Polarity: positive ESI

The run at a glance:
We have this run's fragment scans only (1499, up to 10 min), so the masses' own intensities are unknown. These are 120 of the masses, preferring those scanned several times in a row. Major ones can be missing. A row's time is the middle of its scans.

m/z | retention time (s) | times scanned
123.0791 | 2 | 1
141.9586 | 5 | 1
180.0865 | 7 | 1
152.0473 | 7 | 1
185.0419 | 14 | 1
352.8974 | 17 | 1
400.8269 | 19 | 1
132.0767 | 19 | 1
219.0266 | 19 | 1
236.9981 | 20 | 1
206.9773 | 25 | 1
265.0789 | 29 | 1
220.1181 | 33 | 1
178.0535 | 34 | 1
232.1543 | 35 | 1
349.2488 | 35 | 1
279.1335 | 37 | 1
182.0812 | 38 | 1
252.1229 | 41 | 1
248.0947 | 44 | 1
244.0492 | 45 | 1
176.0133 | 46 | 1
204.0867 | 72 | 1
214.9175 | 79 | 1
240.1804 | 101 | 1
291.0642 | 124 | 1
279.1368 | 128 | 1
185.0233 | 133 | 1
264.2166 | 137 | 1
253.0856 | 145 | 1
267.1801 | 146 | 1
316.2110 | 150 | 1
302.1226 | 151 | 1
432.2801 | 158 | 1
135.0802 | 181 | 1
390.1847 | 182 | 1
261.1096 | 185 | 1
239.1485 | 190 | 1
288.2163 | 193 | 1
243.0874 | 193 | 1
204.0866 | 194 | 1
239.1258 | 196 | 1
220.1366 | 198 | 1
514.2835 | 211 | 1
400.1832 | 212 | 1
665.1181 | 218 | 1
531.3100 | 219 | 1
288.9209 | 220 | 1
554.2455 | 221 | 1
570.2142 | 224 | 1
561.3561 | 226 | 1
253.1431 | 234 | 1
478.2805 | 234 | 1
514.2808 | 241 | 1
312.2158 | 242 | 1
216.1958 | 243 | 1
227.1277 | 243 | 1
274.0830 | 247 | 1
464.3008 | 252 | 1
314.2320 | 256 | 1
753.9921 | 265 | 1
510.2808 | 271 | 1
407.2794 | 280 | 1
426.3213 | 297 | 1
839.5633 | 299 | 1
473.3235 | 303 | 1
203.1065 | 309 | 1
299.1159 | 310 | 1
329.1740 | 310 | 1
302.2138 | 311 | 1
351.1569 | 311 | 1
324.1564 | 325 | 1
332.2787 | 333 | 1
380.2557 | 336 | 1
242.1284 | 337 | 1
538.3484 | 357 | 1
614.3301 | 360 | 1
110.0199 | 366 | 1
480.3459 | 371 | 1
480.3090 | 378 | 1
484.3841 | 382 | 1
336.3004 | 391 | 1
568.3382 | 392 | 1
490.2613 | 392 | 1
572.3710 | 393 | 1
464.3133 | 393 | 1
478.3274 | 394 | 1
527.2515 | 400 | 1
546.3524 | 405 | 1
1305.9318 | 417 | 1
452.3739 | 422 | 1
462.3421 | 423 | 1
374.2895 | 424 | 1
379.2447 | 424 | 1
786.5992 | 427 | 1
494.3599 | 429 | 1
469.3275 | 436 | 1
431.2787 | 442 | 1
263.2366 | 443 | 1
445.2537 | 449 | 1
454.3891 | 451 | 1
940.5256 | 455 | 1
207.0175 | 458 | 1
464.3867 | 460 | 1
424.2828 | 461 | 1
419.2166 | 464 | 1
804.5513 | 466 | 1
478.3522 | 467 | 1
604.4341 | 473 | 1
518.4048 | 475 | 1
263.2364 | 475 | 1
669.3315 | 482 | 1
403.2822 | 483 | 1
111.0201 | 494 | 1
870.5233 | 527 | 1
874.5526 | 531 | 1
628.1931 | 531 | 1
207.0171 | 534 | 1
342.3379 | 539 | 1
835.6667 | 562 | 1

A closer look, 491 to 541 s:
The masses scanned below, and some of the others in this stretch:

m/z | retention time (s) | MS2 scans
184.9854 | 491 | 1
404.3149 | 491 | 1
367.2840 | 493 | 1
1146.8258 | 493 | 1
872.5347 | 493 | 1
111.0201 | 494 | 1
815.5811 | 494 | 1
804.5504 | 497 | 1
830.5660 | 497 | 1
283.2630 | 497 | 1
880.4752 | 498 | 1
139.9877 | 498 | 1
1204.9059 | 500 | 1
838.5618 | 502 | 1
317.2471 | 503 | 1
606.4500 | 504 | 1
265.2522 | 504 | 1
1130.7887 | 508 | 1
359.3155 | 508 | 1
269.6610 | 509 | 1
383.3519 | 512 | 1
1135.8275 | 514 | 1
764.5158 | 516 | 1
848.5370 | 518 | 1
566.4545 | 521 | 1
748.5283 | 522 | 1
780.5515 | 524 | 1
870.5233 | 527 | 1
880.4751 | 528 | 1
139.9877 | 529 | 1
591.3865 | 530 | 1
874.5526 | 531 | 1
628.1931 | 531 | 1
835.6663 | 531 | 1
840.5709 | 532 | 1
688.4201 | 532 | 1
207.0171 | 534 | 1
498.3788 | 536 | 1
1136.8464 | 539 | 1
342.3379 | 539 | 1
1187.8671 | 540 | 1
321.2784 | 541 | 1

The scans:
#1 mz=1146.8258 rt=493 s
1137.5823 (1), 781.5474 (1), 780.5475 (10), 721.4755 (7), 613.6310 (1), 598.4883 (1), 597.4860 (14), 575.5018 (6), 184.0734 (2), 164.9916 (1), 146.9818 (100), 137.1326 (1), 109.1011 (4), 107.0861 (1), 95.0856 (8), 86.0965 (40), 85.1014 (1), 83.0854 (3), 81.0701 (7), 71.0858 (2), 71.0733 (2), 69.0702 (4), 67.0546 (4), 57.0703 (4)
By mass alone: 95.0856 C7H11+, 86.0965 C5H12N+, 81.0701 C6H9+.

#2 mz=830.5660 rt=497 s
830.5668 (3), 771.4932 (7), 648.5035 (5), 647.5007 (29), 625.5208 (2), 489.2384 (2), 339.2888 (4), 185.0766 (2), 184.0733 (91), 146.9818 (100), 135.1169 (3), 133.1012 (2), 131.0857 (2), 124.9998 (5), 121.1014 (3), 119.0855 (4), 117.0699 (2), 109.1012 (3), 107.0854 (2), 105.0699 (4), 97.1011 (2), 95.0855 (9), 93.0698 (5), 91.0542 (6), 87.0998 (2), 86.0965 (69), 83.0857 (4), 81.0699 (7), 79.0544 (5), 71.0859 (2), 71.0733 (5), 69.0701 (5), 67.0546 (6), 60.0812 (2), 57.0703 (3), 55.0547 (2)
The ion is C46H82NNaO8P+. (p = 0.92). Class: Glycerophospholipids.
Fragment ions:
  m/z 830.5668 C46H82NNaO8P+ (precursor)
  m/z 771.4932 C43H73NaO8P+ (loss of C3H9N)
  m/z 339.2888 C21H39O3+
  m/z 146.9818 C2H5NaO4P+
  m/z 95.0855 C7H11+
  m/z 93.0698 C7H9+
  m/z 91.0542 C7H7+
  m/z 86.0965 C5H12N+
  m/z 81.0699 C6H9+
  m/z 79.0544 C6H7+
  m/z 69.0701 C5H9+
  m/z 67.0546 C5H7+

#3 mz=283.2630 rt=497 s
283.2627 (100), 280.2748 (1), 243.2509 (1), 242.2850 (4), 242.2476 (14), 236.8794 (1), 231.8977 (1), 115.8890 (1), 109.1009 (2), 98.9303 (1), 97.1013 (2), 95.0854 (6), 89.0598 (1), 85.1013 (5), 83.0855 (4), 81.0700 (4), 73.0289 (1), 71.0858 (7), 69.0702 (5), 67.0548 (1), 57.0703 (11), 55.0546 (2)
The ion is C18H35O2+. (p = 1.00).
Fragment ions:
  m/z 283.2627 C18H35O2+ (precursor)
  m/z 109.1009 C8H13+ (loss of C10H22O2)
  m/z 97.1013 C7H13+ (loss of C11H22O2)
  m/z 95.0854 C7H11+ (loss of C11H24O2)
  m/z 85.1013 C6H13+ (loss of C12H22O2)
  m/z 83.0855 C6H11+
  m/z 81.0700 C6H9+
  m/z 73.0289 C3H5O2+
  m/z 71.0858 C5H11+
  m/z 69.0702 C5H9+
  m/z 67.0548 C5H7+
  m/z 57.0703 C4H9+
  m/z 55.0546 C4H7+
Structure candidates for C18H36O3 [M+H-H2O]+, most likely first:
  2-Hydroxyethyl palmitate, CCCCCCCCCCCCCCCC(=O)OCCO: 0.14
  none of these: 0.86

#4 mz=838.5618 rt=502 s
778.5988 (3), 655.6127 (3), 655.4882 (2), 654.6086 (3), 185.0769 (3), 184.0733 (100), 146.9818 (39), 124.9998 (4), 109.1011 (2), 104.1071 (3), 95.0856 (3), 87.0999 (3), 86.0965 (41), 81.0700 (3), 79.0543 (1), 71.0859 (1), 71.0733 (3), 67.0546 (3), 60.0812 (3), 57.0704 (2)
The ion is C46H81NO10P+. (p = 0.97). Class: Glycerophospholipids.
Fragment ions:
  m/z 184.0733 C5H15NO4P+
  m/z 124.9998 C2H6O4P+
  m/z 86.0965 C5H12N+

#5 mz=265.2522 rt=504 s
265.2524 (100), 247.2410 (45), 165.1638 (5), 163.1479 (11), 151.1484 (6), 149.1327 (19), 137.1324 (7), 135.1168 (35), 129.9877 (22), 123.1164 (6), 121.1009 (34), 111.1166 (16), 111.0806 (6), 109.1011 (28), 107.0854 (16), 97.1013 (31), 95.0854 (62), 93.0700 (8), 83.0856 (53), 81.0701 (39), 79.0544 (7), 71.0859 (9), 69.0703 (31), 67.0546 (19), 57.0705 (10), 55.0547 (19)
Lipid FA 18:1 (C18H34O2, [M+H-H2O]+), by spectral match.
Fragment ions:
  m/z 265.2524 C18H33O+ (precursor)
  m/z 247.2410 C18H31+ (loss of H2O)
  m/z 165.1638 C12H21+ (loss of C6H12O)
  m/z 163.1479 C12H19+ (loss of C6H14O)
  m/z 151.1484 C11H19+ (loss of C7H14O)
  m/z 149.1327 C11H17+ (loss of C7H16O)
  m/z 137.1324 C10H17+ (loss of C8H16O)
  m/z 135.1168 C10H15+ (loss of C8H18O)
  m/z 123.1164 C9H15+ (loss of C9H18O)
  m/z 121.1009 C9H13+ (loss of C9H20O)
  m/z 111.1166 C8H15+ (loss of C10H18O)
  m/z 111.0806 C7H11O+ (loss of C11H22)
  m/z 109.1011 C8H13+ (loss of C10H20O)
  m/z 107.0854 C8H11+ (loss of C10H22O)
  m/z 97.1013 C7H13+ (loss of C11H20O)
  m/z 95.0854 C7H11+ (loss of C11H22O)
  m/z 93.0700 C7H9+ (loss of C11H24O)
  m/z 83.0856 C6H11+ (loss of C12H22O)
  m/z 81.0701 C6H9+ (loss of C12H24O)
  m/z 79.0544 C6H7+ (loss of C12H26O)
  m/z 71.0859 C5H11+ (loss of C13H22O)
  m/z 69.0703 C5H9+ (loss of C13H24O)
  m/z 67.0546 C5H7+ (loss of C13H26O)
  m/z 57.0705 C4H9+
  m/z 55.0547 C4H7+

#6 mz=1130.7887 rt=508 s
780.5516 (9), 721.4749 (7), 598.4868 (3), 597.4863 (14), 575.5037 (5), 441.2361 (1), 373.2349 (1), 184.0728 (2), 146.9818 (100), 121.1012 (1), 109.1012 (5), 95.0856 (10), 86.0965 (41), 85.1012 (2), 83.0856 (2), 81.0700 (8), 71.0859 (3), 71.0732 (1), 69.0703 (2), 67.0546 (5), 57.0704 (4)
By mass alone: 95.0856 C7H11+, 86.0965 C5H12N+, 81.0700 C6H9+, 67.0546 C5H7+.

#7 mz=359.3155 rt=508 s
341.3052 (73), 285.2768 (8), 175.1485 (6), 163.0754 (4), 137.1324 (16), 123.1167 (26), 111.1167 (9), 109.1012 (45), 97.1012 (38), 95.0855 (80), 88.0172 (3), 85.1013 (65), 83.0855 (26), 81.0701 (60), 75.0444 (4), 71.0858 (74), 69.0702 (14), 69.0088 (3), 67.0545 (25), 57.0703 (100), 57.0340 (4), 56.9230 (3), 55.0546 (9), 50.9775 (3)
C21H42O4, seen as [M+H]+: MG 18:0.
Fragment ions:
  m/z 341.3052 C21H41O3+ (loss of H2O)
  m/z 137.1324 C10H17+
  m/z 123.1167 C9H15+
  m/z 111.1167 C8H15+
  m/z 109.1012 C8H13+
  m/z 97.1012 C7H13+
  m/z 95.0855 C7H11+
  m/z 85.1013 C6H13+
  m/z 83.0855 C6H11+
  m/z 81.0701 C6H9+
  m/z 75.0444 C3H7O2+
  m/z 71.0858 C5H11+
  m/z 69.0702 C5H9+
  m/z 67.0545 C5H7+
  m/z 57.0703 C4H9+
  m/z 57.0340 C3H5O+
  m/z 55.0546 C4H7+

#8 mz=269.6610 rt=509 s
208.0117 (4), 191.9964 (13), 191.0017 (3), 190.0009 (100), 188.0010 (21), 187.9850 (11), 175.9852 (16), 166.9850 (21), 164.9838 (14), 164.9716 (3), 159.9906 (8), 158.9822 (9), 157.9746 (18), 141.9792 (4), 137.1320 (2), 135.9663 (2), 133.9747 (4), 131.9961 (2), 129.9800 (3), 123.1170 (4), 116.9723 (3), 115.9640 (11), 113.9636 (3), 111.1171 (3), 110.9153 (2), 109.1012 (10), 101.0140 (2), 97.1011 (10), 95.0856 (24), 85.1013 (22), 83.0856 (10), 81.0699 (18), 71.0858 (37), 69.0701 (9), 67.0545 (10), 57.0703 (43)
By mass alone: 69.0701 C5H9+, 67.0545 C5H7+, 57.0703 C4H9+.

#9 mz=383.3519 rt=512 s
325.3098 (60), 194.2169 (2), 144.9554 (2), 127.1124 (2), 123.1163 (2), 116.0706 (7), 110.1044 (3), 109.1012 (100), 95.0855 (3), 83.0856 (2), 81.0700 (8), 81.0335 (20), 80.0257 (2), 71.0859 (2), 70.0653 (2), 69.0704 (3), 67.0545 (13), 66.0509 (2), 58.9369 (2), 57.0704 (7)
Ion C24H47O3+, likely [M+H]+ of C24H46O3; structure open. (p = 0.87).
Fragment ions:
  m/z 325.3098 C21H41O2+ (loss of C3H6O)
  m/z 109.1012 C8H13+
  m/z 81.0700 C6H9+
  m/z 81.0335 C5H5O+
  m/z 67.0545 C5H7+
  m/z 57.0704 C4H9+

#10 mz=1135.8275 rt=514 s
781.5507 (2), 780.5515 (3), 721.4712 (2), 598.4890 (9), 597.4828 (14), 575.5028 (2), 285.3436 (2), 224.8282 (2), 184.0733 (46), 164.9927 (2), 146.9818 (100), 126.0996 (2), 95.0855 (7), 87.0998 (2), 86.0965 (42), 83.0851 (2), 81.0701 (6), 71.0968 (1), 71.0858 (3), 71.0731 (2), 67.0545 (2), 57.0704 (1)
By mass alone: 95.0855 C7H11+, 86.0965 C5H12N+, 81.0701 C6H9+.

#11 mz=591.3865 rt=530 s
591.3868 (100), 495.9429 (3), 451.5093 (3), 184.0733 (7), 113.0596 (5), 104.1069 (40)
By mass alone: 113.0596 C6H9O2+, 104.1069 C5H14NO+. Commonly read as 104.1069 (choline), though other structures fit.

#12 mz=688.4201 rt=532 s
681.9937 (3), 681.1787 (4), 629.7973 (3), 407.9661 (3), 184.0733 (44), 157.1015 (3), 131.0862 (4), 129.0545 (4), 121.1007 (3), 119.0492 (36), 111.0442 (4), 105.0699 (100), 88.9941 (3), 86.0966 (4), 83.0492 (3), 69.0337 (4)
By mass alone: 105.0699 C8H9+. Candidate ion formulas, none certain: C42H58NO7+ 0.31.

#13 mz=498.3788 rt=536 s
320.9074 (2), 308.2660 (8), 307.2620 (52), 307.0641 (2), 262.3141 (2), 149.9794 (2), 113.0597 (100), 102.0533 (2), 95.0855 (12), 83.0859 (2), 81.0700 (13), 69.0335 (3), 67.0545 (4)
Ion formula probably C28H52NO6+. (p = 0.82).
Fragment ions:
  m/z 307.2620 C20H35O2+ (loss of C8H17NO4)
  m/z 113.0597 C6H9O2+
  m/z 95.0855 C7H11+
  m/z 81.0700 C6H9+

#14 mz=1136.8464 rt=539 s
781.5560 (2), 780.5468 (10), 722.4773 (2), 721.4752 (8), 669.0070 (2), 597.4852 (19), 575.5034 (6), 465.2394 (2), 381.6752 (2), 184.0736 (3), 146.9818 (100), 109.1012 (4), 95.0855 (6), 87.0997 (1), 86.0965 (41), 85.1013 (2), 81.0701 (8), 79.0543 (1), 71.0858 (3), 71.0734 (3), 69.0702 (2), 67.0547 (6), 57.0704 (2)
By mass alone: 95.0855 C7H11+, 86.0965 C5H12N+, 81.0701 C6H9+, 67.0547 C5H7+.

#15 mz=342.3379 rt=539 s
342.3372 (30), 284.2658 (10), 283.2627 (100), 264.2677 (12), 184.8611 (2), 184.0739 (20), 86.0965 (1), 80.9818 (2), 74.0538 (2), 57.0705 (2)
Tentatively hexadecanoylcholine, CCCCCCCCCCCCCCCC(=O)OCC[N+](C)(C)C or a related isomer (C21H44NO2, [M]+). (p = 0.65).
Fragment ions:
  m/z 342.3372 C21H44NO2+ (precursor)
  m/z 283.2627 C18H35O2+ (loss of C3H9N)
  m/z 264.2677 C18H34N+

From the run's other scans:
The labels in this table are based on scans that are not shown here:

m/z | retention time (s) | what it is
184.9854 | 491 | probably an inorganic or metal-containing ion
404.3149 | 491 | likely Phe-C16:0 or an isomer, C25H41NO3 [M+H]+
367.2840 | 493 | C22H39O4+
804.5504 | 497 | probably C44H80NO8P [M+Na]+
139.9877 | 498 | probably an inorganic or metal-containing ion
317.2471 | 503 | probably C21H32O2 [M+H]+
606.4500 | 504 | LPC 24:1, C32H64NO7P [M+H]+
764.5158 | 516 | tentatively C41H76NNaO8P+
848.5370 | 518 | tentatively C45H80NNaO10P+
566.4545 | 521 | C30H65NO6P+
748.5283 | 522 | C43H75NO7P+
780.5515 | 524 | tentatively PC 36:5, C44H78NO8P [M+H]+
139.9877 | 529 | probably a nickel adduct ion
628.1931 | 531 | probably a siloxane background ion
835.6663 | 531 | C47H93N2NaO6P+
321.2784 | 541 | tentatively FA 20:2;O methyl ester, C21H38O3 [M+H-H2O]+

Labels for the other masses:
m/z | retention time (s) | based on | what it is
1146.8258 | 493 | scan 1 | unknown
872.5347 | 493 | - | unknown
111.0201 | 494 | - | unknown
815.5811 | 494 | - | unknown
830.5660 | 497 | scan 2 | C46H82NNaO8P+
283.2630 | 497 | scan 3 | C18H35O2+
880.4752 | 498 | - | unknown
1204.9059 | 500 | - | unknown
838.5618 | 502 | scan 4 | C46H81NO10P+
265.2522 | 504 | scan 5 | putatively FA 18:1, C18H34O2 [M+H-H2O]+
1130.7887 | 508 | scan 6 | unknown
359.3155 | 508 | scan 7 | putatively MG 18:0, C21H42O4 [M+H]+
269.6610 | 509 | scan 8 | unknown
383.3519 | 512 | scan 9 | probably C24H46O3 [M+H]+
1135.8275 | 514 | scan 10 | unknown
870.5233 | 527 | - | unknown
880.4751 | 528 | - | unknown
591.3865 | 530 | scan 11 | unknown
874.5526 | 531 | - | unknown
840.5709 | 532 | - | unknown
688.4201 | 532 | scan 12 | unknown
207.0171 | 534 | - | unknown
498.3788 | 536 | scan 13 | tentatively C28H52NO6+
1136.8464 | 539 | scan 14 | unknown
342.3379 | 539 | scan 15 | tentatively hexadecanoylcholine or an isomer, C21H44NO2 [M]+
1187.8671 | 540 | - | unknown